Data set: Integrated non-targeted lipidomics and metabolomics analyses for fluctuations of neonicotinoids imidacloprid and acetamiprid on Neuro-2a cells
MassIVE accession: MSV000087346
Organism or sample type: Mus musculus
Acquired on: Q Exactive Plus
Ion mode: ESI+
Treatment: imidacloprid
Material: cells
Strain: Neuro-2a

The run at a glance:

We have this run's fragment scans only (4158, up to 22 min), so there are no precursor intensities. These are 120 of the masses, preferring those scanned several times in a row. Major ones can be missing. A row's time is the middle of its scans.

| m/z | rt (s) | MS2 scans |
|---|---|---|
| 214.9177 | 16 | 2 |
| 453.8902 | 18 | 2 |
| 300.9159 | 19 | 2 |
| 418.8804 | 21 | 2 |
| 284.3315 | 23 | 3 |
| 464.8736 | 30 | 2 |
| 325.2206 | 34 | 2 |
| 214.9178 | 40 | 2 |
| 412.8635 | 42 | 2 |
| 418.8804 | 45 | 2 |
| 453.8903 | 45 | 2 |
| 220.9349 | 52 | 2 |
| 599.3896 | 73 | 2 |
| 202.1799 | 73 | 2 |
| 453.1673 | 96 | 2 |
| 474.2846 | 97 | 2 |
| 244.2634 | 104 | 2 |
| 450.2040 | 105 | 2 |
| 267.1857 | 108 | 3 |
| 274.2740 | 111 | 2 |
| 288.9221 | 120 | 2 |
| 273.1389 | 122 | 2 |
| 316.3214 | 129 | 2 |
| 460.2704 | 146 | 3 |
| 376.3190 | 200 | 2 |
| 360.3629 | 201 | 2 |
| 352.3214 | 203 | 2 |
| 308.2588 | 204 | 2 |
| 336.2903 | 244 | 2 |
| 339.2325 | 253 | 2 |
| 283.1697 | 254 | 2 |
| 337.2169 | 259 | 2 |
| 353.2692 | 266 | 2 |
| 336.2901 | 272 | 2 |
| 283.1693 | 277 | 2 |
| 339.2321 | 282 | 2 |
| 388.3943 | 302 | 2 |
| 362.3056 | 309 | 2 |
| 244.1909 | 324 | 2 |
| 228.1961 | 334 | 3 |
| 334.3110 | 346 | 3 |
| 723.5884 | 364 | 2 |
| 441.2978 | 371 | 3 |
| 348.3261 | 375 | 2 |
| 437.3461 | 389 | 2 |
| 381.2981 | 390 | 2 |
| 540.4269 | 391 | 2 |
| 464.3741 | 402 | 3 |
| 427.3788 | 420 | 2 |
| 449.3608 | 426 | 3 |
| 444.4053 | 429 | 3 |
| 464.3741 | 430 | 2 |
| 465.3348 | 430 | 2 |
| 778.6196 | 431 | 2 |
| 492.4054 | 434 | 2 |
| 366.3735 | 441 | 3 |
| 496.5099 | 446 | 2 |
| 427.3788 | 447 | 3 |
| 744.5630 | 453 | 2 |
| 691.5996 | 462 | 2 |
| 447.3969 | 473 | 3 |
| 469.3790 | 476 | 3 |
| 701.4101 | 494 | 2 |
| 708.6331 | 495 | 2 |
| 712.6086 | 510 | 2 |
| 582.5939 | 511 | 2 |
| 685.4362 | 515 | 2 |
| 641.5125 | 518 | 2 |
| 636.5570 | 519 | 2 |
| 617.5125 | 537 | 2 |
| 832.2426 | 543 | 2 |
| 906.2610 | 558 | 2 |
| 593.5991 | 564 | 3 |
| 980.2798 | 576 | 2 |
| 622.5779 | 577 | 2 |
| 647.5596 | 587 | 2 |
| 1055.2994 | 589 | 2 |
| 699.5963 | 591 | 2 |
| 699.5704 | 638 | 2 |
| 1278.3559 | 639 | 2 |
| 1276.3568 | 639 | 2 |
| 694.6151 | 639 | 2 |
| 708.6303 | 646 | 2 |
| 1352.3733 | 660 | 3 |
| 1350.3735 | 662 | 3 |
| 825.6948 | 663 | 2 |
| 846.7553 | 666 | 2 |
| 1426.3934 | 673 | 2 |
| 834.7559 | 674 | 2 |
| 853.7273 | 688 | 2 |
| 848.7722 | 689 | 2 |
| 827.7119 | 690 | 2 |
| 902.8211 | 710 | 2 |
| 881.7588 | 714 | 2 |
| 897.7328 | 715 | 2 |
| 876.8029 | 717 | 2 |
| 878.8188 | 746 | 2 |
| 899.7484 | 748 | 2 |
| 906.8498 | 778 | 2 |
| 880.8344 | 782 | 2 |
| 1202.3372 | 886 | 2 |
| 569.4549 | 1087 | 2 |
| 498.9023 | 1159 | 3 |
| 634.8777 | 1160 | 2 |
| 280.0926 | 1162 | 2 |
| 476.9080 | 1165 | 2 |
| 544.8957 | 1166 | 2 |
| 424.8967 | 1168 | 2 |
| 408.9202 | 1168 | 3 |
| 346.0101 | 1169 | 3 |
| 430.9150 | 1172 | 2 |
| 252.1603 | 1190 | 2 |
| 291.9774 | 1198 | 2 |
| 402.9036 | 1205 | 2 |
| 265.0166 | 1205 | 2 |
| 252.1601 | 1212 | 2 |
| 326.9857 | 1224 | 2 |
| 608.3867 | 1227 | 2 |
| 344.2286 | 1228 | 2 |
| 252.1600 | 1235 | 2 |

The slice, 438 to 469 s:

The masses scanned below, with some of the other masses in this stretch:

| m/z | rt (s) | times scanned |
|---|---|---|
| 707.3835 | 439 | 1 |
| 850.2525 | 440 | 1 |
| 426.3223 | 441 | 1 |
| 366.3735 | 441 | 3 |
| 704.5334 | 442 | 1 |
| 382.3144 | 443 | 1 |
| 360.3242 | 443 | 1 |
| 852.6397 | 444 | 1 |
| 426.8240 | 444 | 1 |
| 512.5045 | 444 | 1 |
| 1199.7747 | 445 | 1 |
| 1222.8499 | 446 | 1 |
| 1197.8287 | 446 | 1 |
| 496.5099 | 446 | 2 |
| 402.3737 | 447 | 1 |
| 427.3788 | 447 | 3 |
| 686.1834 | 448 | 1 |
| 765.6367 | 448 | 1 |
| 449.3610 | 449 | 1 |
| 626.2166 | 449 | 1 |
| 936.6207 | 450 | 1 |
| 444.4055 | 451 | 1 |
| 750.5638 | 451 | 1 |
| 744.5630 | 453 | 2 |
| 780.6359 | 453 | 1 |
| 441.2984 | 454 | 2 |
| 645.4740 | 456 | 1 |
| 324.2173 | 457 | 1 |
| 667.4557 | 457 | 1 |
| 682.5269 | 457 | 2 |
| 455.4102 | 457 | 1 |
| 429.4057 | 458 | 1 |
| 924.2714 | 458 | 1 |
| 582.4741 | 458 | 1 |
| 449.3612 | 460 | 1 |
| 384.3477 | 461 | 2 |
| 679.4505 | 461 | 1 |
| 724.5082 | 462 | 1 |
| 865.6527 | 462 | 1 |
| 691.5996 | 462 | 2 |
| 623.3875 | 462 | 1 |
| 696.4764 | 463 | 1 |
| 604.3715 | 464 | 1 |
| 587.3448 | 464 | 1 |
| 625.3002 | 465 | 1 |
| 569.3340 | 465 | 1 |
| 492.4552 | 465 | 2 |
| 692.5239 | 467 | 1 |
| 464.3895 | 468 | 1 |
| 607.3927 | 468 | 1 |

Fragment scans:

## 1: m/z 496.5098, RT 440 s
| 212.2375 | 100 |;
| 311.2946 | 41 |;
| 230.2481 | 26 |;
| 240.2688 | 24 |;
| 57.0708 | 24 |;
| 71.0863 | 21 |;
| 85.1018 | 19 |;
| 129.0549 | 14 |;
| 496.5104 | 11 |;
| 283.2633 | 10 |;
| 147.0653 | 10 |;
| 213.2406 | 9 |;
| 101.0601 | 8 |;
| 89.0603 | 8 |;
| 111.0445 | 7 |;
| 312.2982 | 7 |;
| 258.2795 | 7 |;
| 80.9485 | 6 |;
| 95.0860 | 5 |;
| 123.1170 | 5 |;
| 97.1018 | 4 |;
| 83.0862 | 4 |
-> Tentative formulas, best first: C32H66NO2+ 0.84. If right, neutral C32H65NO2, [M+H]+. Assuming C32H66NO2+: fragments: 311.2946 C20H39O2+, 283.2633 C18H35O2+, 258.2795 C16H36NO+, 240.2688 C16H34N+, 230.2481 C14H32NO+, 212.2375 C14H30N+, 101.0601 C5H9O2+, 97.1018 C7H13+, 95.0860 C7H11+, 85.1018 C6H13+, 83.0862 C6H11+, 71.0863 C5H11+, 57.0708 C4H9+.

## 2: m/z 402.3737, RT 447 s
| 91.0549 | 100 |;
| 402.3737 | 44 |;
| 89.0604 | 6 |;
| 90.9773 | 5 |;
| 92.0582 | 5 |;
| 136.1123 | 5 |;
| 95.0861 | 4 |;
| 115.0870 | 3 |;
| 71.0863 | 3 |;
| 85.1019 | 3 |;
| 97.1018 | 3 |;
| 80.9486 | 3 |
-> Tentative formulas, best first: C27H48NO+ 0.83. If right, neutral C27H47NO, [M+H]+. Assuming C27H48NO+: fragment formulas: 136.1123 C9H14N+, 91.0549 C7H7+.

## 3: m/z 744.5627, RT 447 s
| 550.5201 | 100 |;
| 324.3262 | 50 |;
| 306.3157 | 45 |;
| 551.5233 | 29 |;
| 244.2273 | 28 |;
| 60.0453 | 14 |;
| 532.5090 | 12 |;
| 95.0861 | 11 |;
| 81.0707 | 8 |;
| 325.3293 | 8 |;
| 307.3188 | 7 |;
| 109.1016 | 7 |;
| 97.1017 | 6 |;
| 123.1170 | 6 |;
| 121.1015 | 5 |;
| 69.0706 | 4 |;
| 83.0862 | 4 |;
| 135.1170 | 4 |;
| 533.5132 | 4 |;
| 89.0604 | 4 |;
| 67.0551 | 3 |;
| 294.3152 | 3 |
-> Tentatively CCCCCCCCCCCCC(O)C(=O)NC(COC1OC(C(=O)O)C(O)C(O)C1O)C(O)CCCCCCCCCC1CC1CCCCCC or a related isomer (C41H77NO10, [M+H]+). Estimated probability 0.52.
Chance of each structure for C41H77NO10 [M+H]+:
- 0.41 CCCCCCCCCCCCC(O)C(=O)NC(COC1OC(C(=O)O)C(O)C(O)C1O)C(O)CCCCCCCCCC1CC1CCCCCC
- 0.59 something else
Annotated peaks:
- 550.5201: C35H68NO3+ (loss of C6H10O7)
- 532.5090: C35H66NO2+
- 324.3262: C21H42NO+
- 306.3157: C21H40N+
- 244.2273: C14H30NO2+
- 135.1170: C10H15+
- 121.1015: C9H13+
- 109.1016: C8H13+
- 97.1017: C7H13+
- 95.0861: C7H11+
- 83.0862: C6H11+
- 81.0707: C6H9+
- 69.0706: C5H9+
- 60.0453: C2H6NO+

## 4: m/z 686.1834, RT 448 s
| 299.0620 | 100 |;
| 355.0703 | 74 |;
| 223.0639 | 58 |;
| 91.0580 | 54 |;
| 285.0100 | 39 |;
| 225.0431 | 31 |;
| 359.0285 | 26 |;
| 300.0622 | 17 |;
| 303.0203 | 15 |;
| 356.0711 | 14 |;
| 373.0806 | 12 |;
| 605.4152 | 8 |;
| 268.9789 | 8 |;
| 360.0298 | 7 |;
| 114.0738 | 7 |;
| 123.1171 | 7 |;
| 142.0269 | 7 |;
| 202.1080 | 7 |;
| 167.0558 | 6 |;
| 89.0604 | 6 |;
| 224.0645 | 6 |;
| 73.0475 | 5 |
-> Reads as siloxane background ion. Estimated probability 0.95.

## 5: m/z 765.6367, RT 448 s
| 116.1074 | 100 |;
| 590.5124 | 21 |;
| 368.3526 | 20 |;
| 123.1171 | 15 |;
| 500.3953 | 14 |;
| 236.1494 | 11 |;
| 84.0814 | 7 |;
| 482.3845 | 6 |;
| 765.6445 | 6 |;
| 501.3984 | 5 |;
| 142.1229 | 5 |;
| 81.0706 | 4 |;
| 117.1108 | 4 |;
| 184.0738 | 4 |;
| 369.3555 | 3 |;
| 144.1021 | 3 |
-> Fragments with one fitting formula: 116.1074 C6H14NO+, 84.0814 C5H10N+.

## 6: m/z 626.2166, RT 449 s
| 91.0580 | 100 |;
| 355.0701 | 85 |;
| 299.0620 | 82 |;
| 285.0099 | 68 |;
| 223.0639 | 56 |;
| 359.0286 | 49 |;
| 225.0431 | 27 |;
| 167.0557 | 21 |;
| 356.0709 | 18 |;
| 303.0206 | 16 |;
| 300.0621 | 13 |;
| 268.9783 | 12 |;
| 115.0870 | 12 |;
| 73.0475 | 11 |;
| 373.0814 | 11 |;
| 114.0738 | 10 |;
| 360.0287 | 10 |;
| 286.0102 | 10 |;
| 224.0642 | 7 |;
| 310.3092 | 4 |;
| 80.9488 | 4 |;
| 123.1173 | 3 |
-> Reads as siloxane background ion. Estimated probability 0.95.

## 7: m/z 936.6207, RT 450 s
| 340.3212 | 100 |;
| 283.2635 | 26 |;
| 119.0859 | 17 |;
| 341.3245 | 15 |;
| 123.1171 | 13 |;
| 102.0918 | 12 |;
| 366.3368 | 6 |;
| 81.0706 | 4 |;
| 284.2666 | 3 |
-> Fragments with one fitting formula: 119.0859 C9H11+, 102.0918 C5H12NO+.

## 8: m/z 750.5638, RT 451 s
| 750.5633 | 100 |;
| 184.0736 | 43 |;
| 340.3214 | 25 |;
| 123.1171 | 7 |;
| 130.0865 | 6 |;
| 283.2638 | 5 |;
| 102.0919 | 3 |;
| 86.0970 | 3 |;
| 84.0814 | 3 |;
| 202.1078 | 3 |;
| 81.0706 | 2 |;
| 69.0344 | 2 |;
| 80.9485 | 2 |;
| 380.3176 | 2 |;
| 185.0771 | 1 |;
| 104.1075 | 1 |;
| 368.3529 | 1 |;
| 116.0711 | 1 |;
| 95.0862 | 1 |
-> Tentative formulas, best first: C40H81NO9P+ 0.71. If right, neutral C40H80NO9P, [M+H]+. Assuming C40H81NO9P+: assigned ions: 340.3214 C21H42NO2+, 283.2638 C18H35O2+, 202.1078 C9H16NO4+, 184.0736 C5H15NO4P+, 130.0865 C6H12NO2+, 102.0919 C5H12NO+, 86.0970 C5H12N+, 84.0814 C5H10N+, 81.0706 C6H9+, 69.0344 C4H5O+.

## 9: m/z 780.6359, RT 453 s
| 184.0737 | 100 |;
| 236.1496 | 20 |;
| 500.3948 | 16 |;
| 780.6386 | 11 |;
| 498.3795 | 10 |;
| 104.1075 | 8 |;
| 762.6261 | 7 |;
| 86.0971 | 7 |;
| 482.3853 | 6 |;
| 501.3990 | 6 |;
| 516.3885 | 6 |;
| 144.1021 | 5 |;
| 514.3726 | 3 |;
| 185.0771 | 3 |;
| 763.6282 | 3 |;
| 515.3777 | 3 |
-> Fragments with one fitting formula: 104.1075 C5H14NO+, 86.0971 C5H12N+.

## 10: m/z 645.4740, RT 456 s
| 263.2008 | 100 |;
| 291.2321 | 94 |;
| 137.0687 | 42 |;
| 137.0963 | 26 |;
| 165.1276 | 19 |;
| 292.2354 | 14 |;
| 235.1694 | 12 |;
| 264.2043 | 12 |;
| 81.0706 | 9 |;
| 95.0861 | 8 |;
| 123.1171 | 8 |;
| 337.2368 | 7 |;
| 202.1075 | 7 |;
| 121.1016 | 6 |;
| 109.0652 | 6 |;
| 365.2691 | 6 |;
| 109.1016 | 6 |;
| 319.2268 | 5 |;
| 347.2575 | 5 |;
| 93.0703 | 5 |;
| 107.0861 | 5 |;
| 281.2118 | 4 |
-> C39H65O7+; most likely C39H64O7 as [M+H]+. No structure assigned. Estimated probability 0.94.
Annotated peaks:
- 365.2691: C22H37O4+
- 291.2321: C19H31O2+
- 281.2118: C17H29O3+
- 263.2008: C17H27O2+
- 235.1694: C15H23O2+
- 165.1276: C11H17O+
- 137.0963: C9H13O+
- 121.1016: C9H13+
- 109.1016: C8H13+
- 109.0652: C7H9O+
- 107.0861: C8H11+
- 95.0861: C7H11+
- 93.0703: C7H9+
- 81.0706: C6H9+

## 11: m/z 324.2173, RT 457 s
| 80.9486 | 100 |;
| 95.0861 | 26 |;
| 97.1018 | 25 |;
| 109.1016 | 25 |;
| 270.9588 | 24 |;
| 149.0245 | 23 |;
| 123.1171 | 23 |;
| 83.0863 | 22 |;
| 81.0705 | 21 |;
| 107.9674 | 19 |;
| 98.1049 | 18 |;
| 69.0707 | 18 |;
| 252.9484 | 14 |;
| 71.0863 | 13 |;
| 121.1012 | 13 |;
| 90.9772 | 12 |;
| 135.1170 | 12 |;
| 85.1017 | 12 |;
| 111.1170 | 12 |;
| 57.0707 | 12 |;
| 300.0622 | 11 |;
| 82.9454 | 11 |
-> Ion formula probably C18H30NO4+. Estimated probability 0.60.
Annotated peaks:
- 149.0245: C8H5O3+
- 135.1170: C10H15+ (loss of C8H15NO4)
- 121.1012: C9H13+
- 111.1170: C8H15+
- 109.1016: C8H13+
- 97.1018: C7H13+
- 95.0861: C7H11+
- 85.1017: C6H13+
- 83.0863: C6H11+
- 81.0705: C6H9+
- 71.0863: C5H11+
- 69.0707: C5H9+
- 57.0707: C4H9+

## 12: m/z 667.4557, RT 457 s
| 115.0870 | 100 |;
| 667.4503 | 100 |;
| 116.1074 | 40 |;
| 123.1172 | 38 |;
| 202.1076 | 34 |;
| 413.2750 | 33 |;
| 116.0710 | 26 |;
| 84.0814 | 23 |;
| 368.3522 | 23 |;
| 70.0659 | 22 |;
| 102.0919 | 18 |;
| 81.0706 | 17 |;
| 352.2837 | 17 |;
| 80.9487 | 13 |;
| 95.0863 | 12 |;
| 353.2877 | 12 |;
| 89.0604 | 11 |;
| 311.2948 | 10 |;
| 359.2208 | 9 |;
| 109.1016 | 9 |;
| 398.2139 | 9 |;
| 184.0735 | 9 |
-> Appears at about the same time as scan 10, and together they fit one molecule, C39H64O7, as [M+H]+ there and [M+Na]+ here. Going by this scan only: Fragments with one fitting formula: 116.1074 C6H14NO+, 116.0710 C5H10NO2+, 115.0870 C5H11N2O+, 109.1016 C8H13+, 102.0919 C5H12NO+, 95.0863 C7H11+, 89.0604 C4H9O2+, 84.0814 C5H10N+, 81.0706 C6H9+, 70.0659 C4H8N+. Commonly read as 84.0814 (lysine or pipecolate immonium), 70.0659 (proline immonium), though other structures fit.

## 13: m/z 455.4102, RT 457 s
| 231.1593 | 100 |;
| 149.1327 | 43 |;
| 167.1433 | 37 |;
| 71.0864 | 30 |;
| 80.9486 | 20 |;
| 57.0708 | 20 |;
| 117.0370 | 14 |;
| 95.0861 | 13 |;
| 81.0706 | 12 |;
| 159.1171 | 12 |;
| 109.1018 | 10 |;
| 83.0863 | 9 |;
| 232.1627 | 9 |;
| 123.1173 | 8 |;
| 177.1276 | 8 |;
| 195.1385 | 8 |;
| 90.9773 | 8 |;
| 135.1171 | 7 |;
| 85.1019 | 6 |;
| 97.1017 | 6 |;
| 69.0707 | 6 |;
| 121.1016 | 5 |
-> C28H55O4+; most likely C28H54O4 as [M+H]+. No structure assigned. Estimated probability 0.98. Class: Fatty Acyls.
Chance of each structure for C28H54O4 [M+H]+:
- 0.14 bis(2-ethylhexyl) dodecanedioate, CCCCC(CC)COC(=O)CCCCCCCCCCC(=O)OCC(CC)CCCC
- 0.07 12-hexadecoxy-12-oxododecanoic acid, CCCCCCCCCCCCCCCCOC(=O)CCCCCCCCCCC(=O)O
- 0.79 something else
Annotated peaks:
- 231.1593: C12H23O4+
- 195.1385: C12H19O2+
- 177.1276: C12H17O+
- 167.1433: C11H19O+
- 159.1171: C12H15+
- 149.1327: C11H17+
- 135.1171: C10H15+
- 121.1016: C9H13+
- 109.1018: C8H13+
- 97.1017: C7H13+
- 95.0861: C7H11+
- 85.1019: C6H13+
- 83.0863: C6H11+
- 81.0706: C6H9+
- 71.0864: C5H11+
- 69.0707: C5H9+
- 57.0708: C4H9+

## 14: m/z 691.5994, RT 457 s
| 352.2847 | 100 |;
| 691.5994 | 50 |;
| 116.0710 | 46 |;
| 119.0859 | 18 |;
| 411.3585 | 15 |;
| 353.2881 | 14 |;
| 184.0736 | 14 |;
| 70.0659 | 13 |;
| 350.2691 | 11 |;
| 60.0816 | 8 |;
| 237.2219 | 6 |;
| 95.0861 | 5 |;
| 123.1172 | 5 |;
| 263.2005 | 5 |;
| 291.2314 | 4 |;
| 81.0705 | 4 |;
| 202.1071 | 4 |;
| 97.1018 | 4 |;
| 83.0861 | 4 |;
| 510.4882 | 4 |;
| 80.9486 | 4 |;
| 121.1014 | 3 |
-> Tentative formulas, best first: C42H79N2O5+ 0.77. Assuming C42H79N2O5+: fragments: 411.3585 C24H47N2O3+, 352.2847 C21H38NO3+, 350.2691 C21H36NO3+, 237.2219 C16H29O+, 119.0859 C9H11+, 116.0710 C5H10NO2+, 95.0861 C7H11+, 81.0705 C6H9+, 70.0659 C4H8N+, 60.0816 C3H10N+.

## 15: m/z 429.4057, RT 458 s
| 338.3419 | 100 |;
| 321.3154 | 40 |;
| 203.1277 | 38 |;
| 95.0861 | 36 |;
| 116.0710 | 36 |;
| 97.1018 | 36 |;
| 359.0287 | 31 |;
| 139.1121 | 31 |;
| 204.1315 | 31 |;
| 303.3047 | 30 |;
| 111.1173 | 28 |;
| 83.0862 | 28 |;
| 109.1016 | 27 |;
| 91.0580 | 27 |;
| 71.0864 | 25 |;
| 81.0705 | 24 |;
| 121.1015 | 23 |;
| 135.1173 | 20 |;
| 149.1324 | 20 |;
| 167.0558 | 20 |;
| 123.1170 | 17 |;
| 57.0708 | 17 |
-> Ion formula probably C25H53N2O3+. Estimated probability 0.78.
Annotated peaks:
- 338.3419: C22H44NO+ (loss of C3H9NO2)
- 321.3154: C22H41O+
- 303.3047: C22H39+
- 149.1324: C11H17+
- 139.1121: C9H15O+
- 135.1173: C10H15+
- 121.1015: C9H13+
- 116.0710: C5H10NO2+
- 111.1173: C8H15+
- 109.1016: C8H13+
- 97.1018: C7H13+
- 95.0861: C7H11+
- 83.0862: C6H11+
- 81.0705: C6H9+
- 71.0864: C5H11+
- 57.0708: C4H9+

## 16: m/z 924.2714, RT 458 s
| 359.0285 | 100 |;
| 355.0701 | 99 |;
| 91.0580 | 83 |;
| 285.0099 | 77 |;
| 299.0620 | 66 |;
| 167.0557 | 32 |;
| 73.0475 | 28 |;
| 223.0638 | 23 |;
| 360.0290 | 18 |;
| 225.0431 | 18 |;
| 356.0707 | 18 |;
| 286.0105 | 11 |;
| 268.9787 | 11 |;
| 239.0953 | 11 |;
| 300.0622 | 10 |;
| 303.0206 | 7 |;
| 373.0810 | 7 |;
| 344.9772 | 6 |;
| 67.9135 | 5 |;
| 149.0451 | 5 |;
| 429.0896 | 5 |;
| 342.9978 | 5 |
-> Reads as siloxane background ion. Estimated probability 0.95.

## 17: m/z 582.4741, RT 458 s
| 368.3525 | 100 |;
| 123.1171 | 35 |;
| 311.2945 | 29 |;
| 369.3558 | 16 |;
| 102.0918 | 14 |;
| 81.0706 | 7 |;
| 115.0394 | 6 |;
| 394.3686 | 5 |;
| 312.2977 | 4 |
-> Composition C34H64NO6+; not identified further. Estimated probability 0.93.
Annotated peaks:
- 394.3686: C25H48NO2+ (loss of C9H16O4)
- 368.3525: C23H46NO2+
- 115.0394: C5H7O3+
- 102.0918: C5H12NO+
- 81.0706: C6H9+

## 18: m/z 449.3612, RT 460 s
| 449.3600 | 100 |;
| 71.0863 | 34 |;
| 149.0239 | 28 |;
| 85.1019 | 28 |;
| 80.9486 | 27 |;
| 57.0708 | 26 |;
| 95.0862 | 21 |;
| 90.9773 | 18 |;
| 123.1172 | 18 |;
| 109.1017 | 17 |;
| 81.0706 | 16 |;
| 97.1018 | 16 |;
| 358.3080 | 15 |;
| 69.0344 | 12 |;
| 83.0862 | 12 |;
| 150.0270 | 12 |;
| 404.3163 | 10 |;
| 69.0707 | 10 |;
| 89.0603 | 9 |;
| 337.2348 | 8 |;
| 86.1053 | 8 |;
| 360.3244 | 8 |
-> Ion formula probably C26H50NaO4+. Estimated probability 0.87.
Chance of each structure for C26H50O4 [M+Na]+:
- 0.13 Dioctyl sebacate, CCCCCCCCOC(=O)CCCCCCCCC(=O)OCCCCCCCC
- 0.09 bis (2ethylhexyl) sebacate, CCCCC(CC)COC(=O)CCCCCCCCC(=O)OCC(CC)CCCC
- 0.07 bis(6-methylheptyl) decanedioate, CC(C)CCCCCOC(=O)CCCCCCCCC(=O)OCCCCCC(C)C
- 0.03 bis(2-methylpropyl) octadecanedioate, CC(C)COC(=O)CCCCCCCCCCCCCCCCC(=O)OCC(C)C
- 0.68 something else
Annotated peaks:
- 449.3600: C26H50NaO4+ (precursor)
- 109.1017: C8H13+
- 97.1018: C7H13+
- 95.0862: C7H11+
- 85.1019: C6H13+
- 83.0862: C6H11+
- 81.0706: C6H9+
- 71.0863: C5H11+
- 69.0707: C5H9+
- 69.0344: C4H5O+
- 57.0708: C4H9+

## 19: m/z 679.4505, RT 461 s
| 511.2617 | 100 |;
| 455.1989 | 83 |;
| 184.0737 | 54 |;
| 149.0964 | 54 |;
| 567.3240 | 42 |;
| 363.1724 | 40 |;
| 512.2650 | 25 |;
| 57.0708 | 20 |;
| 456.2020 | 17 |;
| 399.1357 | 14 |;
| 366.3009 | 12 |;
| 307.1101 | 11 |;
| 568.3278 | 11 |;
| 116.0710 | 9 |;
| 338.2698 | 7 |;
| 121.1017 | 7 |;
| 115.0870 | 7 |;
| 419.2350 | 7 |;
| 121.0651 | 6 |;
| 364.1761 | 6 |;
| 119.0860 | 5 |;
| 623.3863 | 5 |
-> Fragments with one fitting formula: 121.1017 C9H13+, 121.0651 C8H9O+, 119.0860 C9H11+, 116.0710 C5H10NO2+, 115.0870 C5H11N2O+, 57.0708 C4H9+.

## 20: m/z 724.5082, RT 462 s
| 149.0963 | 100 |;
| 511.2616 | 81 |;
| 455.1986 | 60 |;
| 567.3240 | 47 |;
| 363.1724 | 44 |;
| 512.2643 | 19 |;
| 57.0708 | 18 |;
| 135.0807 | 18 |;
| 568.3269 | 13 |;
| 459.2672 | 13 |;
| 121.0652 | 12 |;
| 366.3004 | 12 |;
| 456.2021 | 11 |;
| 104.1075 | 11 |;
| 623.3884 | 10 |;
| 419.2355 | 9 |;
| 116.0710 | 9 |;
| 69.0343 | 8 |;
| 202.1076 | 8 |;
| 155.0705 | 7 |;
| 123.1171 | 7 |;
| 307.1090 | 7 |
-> Fragments with one fitting formula: 135.0807 C9H11O+, 121.0652 C8H9O+, 116.0710 C5H10NO2+, 104.1075 C5H14NO+, 69.0343 C4H5O+, 57.0708 C4H9+.

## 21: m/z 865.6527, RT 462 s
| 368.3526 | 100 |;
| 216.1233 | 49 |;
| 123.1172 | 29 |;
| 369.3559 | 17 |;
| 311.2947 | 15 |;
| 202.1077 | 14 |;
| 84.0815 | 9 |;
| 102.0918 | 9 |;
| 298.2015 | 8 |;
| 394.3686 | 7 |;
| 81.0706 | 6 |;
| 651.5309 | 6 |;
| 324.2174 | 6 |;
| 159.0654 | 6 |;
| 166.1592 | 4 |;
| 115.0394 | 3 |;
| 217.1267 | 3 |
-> Fragments with one fitting formula: 102.0918 C5H12NO+, 84.0815 C5H10N+, 81.0706 C6H9+.

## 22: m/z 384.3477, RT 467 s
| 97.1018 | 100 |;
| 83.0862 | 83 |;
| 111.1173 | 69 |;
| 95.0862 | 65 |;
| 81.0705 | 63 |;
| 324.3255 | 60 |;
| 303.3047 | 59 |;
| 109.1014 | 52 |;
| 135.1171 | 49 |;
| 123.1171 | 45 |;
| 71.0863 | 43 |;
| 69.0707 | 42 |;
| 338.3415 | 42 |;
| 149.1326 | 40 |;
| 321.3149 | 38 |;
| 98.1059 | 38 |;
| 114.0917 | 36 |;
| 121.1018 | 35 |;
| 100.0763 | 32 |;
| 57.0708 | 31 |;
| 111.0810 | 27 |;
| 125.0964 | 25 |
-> C23H46NO3+; most likely C23H45NO3 as [M+H]+. No structure assigned. Estimated probability 0.97.
Annotated peaks:
- 149.1326: C11H17+
- 135.1171: C10H15+
- 125.0964: C8H13O+
- 121.1018: C9H13+
- 114.0917: C6H12NO+
- 111.1173: C8H15+
- 111.0810: C7H11O+
- 109.1014: C8H13+
- 100.0763: C5H10NO+
- 97.1018: C7H13+
- 95.0862: C7H11+
- 83.0862: C6H11+
- 81.0705: C6H9+
- 71.0863: C5H11+
- 69.0707: C5H9+
- 57.0708: C4H9+

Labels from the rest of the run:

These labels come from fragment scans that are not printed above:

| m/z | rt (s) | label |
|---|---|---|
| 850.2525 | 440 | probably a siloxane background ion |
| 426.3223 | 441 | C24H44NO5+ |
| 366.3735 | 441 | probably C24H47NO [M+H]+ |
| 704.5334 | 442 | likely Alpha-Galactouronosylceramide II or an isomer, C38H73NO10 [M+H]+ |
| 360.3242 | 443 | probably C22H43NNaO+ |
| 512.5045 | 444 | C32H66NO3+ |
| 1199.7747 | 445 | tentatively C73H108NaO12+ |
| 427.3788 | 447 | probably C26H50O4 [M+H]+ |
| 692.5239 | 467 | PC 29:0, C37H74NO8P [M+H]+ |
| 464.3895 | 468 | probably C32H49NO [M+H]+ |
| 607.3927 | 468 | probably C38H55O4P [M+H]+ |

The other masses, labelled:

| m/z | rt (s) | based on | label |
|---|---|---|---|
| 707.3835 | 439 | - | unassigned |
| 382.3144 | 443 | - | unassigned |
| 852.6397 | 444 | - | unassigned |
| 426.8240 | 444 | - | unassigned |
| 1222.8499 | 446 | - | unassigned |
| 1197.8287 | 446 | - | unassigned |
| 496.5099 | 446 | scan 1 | unassigned |
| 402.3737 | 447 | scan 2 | unassigned |
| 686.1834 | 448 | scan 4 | probably a siloxane background ion |
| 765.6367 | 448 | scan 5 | unassigned |
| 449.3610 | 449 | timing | probably [M+Na]+ of the molecule that gives 427.3788 (C26H50O4) |
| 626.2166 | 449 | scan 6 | probably a siloxane background ion |
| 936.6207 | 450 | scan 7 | unassigned |
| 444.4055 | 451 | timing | probably [M+NH4]+ of the molecule that gives 427.3788 (C26H50O4) |
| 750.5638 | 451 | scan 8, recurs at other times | unassigned (perhaps background, or a peak's tail) |
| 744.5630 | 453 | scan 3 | tentatively CCCCCCCCCCCCC(O)C(=O)NC(COC1OC(C(=O)O)C(O)C(O)C1O)C(O)CCCCCCCCCC1CC1CCCCCC or an isomer, C41H77NO10 [M+H]+ |
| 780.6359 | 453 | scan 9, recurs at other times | unassigned (perhaps background, or a peak's tail) |
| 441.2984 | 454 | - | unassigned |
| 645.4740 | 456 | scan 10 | probably C39H64O7 [M+H]+ |
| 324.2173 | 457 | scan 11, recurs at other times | tentatively C18H30NO4+ (perhaps background, or a peak's tail) |
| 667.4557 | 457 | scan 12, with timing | probably [M+Na]+ of the molecule that gives 645.4740 (C39H64O7) |
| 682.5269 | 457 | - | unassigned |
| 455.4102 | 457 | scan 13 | probably C28H54O4 [M+H]+ |
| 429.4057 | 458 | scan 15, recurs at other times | tentatively C25H53N2O3+ (perhaps background, or a peak's tail) |
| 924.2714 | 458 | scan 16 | probably a siloxane background ion |
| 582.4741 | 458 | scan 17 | C34H64NO6+ |
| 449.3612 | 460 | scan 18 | tentatively C26H50NaO4+ |
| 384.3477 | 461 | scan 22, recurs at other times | probably C23H45NO3 [M+H]+ (perhaps background, or a peak's tail) |
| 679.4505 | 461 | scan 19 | unassigned |
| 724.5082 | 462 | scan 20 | unassigned |
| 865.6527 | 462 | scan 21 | unassigned |
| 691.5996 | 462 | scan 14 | unassigned |
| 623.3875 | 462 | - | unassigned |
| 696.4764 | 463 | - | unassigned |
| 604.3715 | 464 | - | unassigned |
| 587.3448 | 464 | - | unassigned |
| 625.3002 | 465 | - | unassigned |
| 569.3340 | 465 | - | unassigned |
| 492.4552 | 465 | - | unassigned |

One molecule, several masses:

- At 447 s, 3 masses probably come from one molecule, C26H50O4: 427.3788 [M+H]+, 449.3610 [M+Na]+ and 444.4055 [M+NH4]+.
- At 456 s, 2 masses probably come from one molecule, C39H64O7: 645.4740 [M+H]+ and 667.4557 [M+Na]+.